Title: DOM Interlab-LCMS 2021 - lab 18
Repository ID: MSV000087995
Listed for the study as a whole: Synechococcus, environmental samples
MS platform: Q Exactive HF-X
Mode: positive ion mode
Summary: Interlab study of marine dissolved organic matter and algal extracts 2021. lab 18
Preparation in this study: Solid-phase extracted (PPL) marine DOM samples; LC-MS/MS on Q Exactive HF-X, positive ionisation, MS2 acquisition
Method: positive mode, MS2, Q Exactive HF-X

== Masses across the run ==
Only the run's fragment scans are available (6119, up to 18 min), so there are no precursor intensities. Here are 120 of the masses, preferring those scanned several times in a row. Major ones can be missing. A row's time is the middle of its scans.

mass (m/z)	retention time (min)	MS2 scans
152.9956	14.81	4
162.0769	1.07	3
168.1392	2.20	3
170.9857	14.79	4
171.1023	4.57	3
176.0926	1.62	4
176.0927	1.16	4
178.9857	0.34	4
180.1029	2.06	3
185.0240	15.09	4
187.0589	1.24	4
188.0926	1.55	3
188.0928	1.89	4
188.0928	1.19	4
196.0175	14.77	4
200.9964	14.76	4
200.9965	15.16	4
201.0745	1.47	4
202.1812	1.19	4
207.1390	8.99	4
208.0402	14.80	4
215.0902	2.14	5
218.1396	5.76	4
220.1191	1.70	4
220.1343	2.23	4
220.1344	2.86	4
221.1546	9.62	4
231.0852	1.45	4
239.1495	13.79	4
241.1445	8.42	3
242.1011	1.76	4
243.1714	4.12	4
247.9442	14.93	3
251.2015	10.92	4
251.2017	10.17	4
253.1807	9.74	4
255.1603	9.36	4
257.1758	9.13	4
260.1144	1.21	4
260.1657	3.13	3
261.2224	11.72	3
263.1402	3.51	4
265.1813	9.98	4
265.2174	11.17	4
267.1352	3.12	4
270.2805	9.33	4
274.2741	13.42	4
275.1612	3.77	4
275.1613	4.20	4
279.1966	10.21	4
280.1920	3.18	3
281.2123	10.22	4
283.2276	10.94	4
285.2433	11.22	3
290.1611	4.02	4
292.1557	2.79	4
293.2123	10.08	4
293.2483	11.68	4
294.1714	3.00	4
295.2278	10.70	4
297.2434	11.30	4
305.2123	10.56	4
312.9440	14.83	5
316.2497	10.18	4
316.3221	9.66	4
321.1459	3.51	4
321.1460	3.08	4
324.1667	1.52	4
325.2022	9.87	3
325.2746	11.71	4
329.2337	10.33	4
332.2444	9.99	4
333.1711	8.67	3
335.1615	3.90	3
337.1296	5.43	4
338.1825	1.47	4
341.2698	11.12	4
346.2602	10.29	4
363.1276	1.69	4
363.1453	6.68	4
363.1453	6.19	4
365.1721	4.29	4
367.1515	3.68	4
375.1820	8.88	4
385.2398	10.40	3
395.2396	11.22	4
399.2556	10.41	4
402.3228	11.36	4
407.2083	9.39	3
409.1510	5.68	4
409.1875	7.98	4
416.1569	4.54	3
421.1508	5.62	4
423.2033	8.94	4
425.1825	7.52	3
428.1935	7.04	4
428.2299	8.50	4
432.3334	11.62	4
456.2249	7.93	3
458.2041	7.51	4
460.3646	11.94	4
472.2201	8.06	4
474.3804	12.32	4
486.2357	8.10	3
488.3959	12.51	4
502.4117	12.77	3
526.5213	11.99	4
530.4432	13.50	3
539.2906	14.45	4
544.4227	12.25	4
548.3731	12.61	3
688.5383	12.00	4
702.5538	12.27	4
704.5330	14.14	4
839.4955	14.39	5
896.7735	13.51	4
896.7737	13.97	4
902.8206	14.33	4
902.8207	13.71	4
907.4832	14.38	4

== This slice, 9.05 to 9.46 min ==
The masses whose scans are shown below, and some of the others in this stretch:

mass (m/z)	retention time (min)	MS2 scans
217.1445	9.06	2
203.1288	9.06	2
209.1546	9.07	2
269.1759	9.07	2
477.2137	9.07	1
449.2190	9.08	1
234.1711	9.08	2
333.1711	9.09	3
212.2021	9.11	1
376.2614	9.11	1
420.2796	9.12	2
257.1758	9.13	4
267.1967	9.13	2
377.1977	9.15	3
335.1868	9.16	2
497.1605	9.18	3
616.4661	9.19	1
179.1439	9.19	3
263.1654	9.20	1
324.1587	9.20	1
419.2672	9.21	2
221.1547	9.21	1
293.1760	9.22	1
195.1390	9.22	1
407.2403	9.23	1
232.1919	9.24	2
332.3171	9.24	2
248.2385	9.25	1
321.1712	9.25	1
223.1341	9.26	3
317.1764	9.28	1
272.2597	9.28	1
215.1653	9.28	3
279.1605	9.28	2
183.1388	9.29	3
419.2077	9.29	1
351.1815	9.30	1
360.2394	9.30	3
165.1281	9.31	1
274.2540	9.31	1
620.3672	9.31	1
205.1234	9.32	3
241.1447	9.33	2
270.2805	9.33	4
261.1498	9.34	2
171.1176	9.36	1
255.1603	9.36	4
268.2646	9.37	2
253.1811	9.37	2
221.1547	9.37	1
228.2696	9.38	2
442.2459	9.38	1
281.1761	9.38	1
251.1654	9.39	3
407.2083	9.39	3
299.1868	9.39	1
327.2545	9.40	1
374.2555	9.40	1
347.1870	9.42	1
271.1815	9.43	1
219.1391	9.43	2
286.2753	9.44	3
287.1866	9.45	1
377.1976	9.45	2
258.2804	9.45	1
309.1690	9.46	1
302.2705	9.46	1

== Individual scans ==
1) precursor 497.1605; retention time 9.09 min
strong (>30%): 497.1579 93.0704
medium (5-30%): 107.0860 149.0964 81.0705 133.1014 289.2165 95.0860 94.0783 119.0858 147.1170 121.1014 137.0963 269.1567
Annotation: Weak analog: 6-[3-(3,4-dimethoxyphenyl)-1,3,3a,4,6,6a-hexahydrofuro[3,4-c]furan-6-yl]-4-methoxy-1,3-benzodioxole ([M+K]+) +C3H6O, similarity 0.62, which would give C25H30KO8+. Candidate ion formulas, none certain: C22H29N2O9S+ 0.11. By mass alone: 133.1014 C10H13+, 107.0860 C8H11+, 95.0860 C7H11+, 93.0704 C7H9+, 81.0705 C6H9+.

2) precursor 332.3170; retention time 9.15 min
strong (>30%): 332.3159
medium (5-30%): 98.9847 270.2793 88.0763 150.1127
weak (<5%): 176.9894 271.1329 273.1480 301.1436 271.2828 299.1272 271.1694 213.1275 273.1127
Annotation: Assigned product ions: 270.2793 C17H36NO+, 150.1127 C6H16NO3+, 88.0763 C4H10NO+. Ion formula probably C19H42NO3+.

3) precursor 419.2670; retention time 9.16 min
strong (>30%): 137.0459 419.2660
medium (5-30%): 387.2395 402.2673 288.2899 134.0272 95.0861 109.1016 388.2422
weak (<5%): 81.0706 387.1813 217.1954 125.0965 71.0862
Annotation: Assigned ions: 387.2395 C21H31N4O3+, 137.0459 C5H5N4O+, 95.0861 C7H11+. Ion C22H35N4O4+, likely [M+H]+ of C22H34N4O4; structure open. Estimated probability 0.80.

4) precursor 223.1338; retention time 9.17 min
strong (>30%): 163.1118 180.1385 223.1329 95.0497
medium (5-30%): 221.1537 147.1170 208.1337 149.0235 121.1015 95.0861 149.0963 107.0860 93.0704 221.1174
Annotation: Fragments: 163.1118 C11H15O+, 149.0963 C10H13O+, 147.1170 C11H15+, 121.1015 C9H13+, 95.0861 C7H11+, 95.0497 C6H7O+. The ion is C13H19O3+. Estimated probability 0.99.
Chance of each structure for C13H18O3 [M+H]+:
  COC(=O)C12CCCCC1=CC(=O)CC2C, p=13%
  C=C1CC2CC(C)CC(C(=O)OC)(C1)C2=O, p=11%
  C=C1CC2C(=O)C(C(=O)OC)(CCC2C)C1, p=8%
  other, p=68%

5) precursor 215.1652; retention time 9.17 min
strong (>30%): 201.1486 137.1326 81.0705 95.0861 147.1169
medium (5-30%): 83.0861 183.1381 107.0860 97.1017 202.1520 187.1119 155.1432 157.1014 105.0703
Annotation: Assigned ions: 201.1486 C11H21O3+, 137.1326 C10H17+. Ion C12H23O3+, likely [M+H]+ of C12H22O3; structure open. Estimated probability 0.97.

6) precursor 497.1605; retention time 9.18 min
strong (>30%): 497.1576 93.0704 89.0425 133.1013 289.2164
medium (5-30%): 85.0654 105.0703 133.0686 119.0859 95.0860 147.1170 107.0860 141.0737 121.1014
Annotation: Candidate ion formulas, none certain: C22H29N2O9S+ 0.12. By mass alone: 133.1013 C10H13+, 119.0859 C9H11+, 105.0703 C8H9+, 93.0704 C7H9+, 85.0654 C5H9O+.

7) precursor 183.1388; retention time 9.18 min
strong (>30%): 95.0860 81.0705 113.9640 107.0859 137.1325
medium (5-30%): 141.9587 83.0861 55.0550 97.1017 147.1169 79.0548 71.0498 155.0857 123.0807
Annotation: Assigned product ions: 107.0859 C8H11+, 95.0860 C7H11+, 81.0705 C6H9+. The ion is C11H19O2+. May be an in-source fragment. Estimated probability 1.00.

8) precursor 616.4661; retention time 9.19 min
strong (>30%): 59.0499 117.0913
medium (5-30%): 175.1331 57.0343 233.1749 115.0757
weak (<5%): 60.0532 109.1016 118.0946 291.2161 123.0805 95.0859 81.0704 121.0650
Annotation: Peaks explained: 175.1331 C9H19O3+, 117.0913 C6H13O2+, 59.0499 C3H7O+, 57.0343 C3H5O+. [M+NH4]+ of C30H62O11, probably PPG (10), CC(O)COC(C)COC(C)COC(C)COC(C)COC(C)COC(C)COC(C)COC(C)COC(C)CO. Estimated probability 0.78. Likely class: Organooxygen compounds.
Chance of each structure for C30H62O11 [M+NH4]+:
  PPG (10), CC(O)COC(C)COC(C)COC(C)COC(C)COC(C)COC(C)COC(C)COC(C)COC(C)CO, p=78%
  CC(O)COC(C)COC(C)COC(C)COC(C)COCC(C)OCC(C)OCC(C)OCC(C)OCC(C)O, p=6%
  other, p=16%

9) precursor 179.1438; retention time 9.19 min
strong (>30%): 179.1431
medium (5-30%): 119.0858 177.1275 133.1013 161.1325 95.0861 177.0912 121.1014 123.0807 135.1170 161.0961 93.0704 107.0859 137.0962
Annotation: Assigned product ions: 133.1013 C10H13+, 119.0858 C9H11+. The ion is C12H19O+. Estimated probability 1.00.

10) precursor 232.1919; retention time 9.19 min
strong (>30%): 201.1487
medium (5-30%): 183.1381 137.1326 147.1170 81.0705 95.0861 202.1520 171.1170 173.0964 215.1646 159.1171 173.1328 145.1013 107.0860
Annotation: Comes out with scan 5, and the two masses fit one molecule, C12H22O3, as [M+H]+ there and [M+NH4]+ here. So this ion is probably C12H26NO3+.
Chance of each structure for C12H22O3 [M+NH4]+:
  Methyl 10-oxoundecanoate, COC(=O)CCCCCCCCC(C)=O, p=12%
  other, p=88%

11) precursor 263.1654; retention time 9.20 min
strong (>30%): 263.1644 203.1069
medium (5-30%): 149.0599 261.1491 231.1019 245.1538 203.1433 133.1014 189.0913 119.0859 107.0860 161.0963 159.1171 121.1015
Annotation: Fragments: 245.1538 C16H21O2+, 203.1433 C14H19O+, 203.1069 C13H15O2+, 149.0599 C9H9O2+. The ion is C16H23O3+. Estimated probability 1.00.

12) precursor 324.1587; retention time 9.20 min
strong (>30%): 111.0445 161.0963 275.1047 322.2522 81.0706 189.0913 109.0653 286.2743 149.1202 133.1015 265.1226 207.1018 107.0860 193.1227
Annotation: By mass alone: 133.1015 C10H13+, 111.0445 C6H7O2+, 109.0653 C7H9O+, 107.0860 C8H11+, 81.0706 C6H9+.

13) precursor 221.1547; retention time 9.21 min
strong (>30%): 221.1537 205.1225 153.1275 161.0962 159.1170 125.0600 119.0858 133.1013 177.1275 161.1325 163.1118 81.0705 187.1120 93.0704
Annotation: The ion is C14H21O2+. Estimated probability 1.00.

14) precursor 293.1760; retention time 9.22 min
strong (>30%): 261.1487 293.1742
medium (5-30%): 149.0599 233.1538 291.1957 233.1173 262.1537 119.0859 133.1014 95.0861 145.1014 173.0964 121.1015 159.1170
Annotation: Assigned product ions: 261.1487 C16H21O3+, 149.0599 C9H9O2+. The ion is C17H25O4+. Estimated probability 1.00.

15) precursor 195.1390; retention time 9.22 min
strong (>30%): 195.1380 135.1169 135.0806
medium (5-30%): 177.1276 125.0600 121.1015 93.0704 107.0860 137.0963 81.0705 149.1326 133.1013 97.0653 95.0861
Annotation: Fragments: 177.1276 C12H17O+, 135.1169 C10H15+, 135.0806 C9H11O+, 125.0600 C7H9O2+, 121.1015 C9H13+, 93.0704 C7H9+. The ion is C12H19O2+. Estimated probability 1.00.

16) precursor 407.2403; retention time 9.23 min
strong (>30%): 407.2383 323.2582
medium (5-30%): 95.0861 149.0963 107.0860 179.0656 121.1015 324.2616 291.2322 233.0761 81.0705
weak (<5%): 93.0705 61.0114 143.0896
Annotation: By mass alone: 121.1015 C9H13+, 107.0860 C8H11+, 95.0861 C7H11+, 93.0705 C7H9+, 81.0705 C6H9+.

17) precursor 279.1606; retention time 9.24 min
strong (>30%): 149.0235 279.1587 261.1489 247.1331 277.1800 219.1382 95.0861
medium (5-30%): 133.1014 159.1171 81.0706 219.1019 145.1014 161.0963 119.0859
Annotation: Assigned ions: 261.1489 C16H21O3+, 247.1331 C15H19O3+, 219.1382 C14H19O2+, 149.0235 C8H5O3+. The ion is C16H23O4+. Estimated probability 1.00.

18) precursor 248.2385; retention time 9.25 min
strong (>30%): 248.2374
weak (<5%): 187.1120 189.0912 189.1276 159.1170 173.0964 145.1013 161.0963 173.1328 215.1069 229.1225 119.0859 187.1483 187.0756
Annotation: By mass alone: 119.0859 C9H11+.

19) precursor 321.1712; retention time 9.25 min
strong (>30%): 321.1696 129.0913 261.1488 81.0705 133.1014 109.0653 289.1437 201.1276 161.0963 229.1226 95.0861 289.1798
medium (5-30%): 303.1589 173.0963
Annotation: Peaks explained: 261.1488 C16H21O3+, 129.0913 C7H13O2+. Ion C18H25O5+, likely [M+H]+ of C18H24O5; structure open. Estimated probability 0.92.

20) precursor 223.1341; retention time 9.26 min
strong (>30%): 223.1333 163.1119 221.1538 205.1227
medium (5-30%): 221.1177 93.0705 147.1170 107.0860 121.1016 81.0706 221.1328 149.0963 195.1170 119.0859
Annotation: Fragment formulas: 205.1227 C13H17O2+, 163.1119 C11H15O+, 93.0705 C7H9+. The ion is C13H19O3+. Estimated probability 1.00.

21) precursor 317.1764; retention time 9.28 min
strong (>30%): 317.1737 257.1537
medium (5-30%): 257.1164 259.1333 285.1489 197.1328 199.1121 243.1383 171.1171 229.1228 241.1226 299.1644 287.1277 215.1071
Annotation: Fragment formulas: 257.1537 C17H21O2+, 257.1164 C16H17O3+. The ion is C19H25O4+. Estimated probability 1.00.

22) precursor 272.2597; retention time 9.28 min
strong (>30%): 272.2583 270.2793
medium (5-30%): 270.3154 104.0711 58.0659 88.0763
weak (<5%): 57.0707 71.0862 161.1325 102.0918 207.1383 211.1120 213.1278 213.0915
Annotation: Assigned product ions: 104.0711 C4H10NO2+, 102.0918 C5H12NO+, 88.0763 C4H10NO+, 71.0862 C5H11+, 58.0659 C3H8N+, 57.0707 C4H9+. Ion formula probably C16H34NO2+.

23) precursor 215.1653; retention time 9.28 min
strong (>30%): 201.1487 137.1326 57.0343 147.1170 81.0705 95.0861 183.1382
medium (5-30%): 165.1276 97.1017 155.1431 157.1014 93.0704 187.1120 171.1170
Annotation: Assigned ions: 201.1487 C11H21O3+, 147.1170 C11H15+, 137.1326 C10H17+, 57.0343 C3H5O+. Ion C12H23O3+, likely [M+H]+ of C12H22O3; structure open. Estimated probability 0.95.

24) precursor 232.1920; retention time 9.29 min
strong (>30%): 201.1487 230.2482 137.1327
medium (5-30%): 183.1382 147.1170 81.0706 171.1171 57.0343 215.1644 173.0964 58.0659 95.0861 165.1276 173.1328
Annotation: Elutes with scan 5, and together they fit one molecule, C12H22O3, as [M+H]+ there and [M+NH4]+ here. The ion is then C12H26NO3+.

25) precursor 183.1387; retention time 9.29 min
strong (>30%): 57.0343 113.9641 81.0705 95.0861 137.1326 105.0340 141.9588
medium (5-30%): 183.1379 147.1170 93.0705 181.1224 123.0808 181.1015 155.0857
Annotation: Fragments: 147.1170 C11H15+, 137.1326 C10H17+, 95.0861 C7H11+, 93.0705 C7H9+, 81.0705 C6H9+, 57.0343 C3H5O+. Ion C11H19O2+, likely [M+H]+ of C11H18O2; structure open. Estimated probability 0.84.

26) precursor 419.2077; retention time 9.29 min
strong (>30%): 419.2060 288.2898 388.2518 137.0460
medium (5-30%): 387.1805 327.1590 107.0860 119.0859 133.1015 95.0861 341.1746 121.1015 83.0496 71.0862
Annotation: Ion formula probably C23H31O7+. A better scan would help confirm this. Estimated probability 0.65.

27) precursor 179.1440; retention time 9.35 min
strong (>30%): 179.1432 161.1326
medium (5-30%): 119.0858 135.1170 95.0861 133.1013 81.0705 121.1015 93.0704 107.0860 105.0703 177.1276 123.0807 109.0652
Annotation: Fragments: 161.1326 C12H17+, 135.1170 C10H15+, 133.1013 C10H13+, 119.0858 C9H11+, 95.0861 C7H11+, 81.0705 C6H9+. The ion is C12H19O+. Estimated probability 1.00.

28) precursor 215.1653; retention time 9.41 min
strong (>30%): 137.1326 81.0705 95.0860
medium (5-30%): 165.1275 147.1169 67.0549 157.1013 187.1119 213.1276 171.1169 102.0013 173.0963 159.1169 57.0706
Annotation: Ion C12H23O3+, likely [M+H]+ of C12H22O3; structure open. Estimated probability 0.91.

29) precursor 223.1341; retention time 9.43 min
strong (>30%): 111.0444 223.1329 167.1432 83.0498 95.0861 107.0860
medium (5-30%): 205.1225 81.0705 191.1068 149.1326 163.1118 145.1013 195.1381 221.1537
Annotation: Fragments: 167.1432 C11H19O+, 111.0444 C6H7O2+, 83.0498 C5H7O+. The ion is C13H19O3+. May be an in-source fragment. Estimated probability 1.00.

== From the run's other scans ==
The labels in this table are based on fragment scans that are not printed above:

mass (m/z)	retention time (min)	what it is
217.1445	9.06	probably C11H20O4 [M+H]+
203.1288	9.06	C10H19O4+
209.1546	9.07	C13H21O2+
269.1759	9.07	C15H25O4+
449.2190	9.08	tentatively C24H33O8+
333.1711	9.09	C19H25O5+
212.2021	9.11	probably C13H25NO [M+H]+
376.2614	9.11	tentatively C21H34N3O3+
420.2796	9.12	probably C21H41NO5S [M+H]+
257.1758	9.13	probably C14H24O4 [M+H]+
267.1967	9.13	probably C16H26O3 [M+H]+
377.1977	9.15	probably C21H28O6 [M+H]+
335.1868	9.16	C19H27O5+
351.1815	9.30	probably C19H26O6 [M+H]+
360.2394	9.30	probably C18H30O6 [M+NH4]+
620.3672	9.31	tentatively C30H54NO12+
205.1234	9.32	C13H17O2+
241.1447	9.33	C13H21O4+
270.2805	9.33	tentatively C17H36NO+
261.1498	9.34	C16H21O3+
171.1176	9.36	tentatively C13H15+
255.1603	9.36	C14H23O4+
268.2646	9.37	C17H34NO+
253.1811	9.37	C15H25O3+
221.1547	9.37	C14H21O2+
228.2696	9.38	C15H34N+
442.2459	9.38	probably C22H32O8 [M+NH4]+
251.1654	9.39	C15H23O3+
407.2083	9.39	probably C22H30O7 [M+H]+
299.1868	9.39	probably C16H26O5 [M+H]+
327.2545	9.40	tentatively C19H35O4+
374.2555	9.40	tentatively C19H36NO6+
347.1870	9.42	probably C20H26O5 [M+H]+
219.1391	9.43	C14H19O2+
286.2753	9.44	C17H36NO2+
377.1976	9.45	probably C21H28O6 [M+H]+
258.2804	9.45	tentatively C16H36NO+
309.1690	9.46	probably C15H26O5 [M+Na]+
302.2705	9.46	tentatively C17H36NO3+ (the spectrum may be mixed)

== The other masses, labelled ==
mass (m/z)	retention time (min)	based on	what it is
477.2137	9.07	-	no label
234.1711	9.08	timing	probably [M+NH4]+ of the molecule that gives 217.1445 (C11H20O4)
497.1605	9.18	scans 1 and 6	no label
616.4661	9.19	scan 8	likely PPG (10), C30H62O11 [M+NH4]+, usually a lab contaminant
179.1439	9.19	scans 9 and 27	C12H19O+
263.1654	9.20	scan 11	C16H23O3+
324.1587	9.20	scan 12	no label
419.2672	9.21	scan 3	probably C22H34N4O4 [M+H]+
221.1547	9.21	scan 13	C14H21O2+
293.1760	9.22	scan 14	C17H25O4+
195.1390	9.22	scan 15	C12H19O2+
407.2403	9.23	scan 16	no label
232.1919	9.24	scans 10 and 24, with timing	probably [M+NH4]+ of the molecule that gives 215.1653 (C12H22O3)
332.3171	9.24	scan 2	tentatively C19H42NO3+
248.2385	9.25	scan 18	no label
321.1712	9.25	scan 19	probably C18H24O5 [M+H]+
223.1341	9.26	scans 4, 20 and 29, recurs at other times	C13H19O3+ (perhaps background, or a peak's tail)
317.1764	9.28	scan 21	C19H25O4+
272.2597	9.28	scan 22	tentatively C16H34NO2+
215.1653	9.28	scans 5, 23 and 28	probably C12H22O3 [M+H]+
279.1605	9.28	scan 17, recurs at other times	C16H23O4+ (perhaps background, or a peak's tail)
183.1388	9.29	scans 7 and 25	probably C11H18O2 [M+H]+
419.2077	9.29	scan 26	tentatively C23H31O7+
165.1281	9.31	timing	probably [M+H-H2O]+ of the molecule that gives 183.1388 (C11H18O2)
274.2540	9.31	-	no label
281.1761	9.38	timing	probably [M+H-H2O]+ of the molecule that gives 299.1868 (C16H26O5)
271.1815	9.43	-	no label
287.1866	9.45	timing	probably [M+H]+ of the molecule that gives 309.1690 (C15H26O5)

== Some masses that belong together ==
- At 9.06 min, 2 masses probably come from one molecule, C11H20O4: 217.1445 [M+H]+ and 234.1711 [M+NH4]+.
- At 9.28 min, 2 masses probably come from one molecule, C12H22O3: 215.1653 [M+H]+ and 232.1919 [M+NH4]+.
- At 9.29 min, 2 masses probably come from one molecule, C11H18O2: 183.1388 [M+H]+ and 165.1281 [M+H-H2O]+.
- At 9.39 min, 2 masses probably come from one molecule, C16H26O5: 299.1868 [M+H]+ and 281.1761 [M+H-H2O]+.
- At 9.46 min, 2 masses probably come from one molecule, C15H26O5: 309.1690 [M+Na]+ and 287.1866 [M+H]+.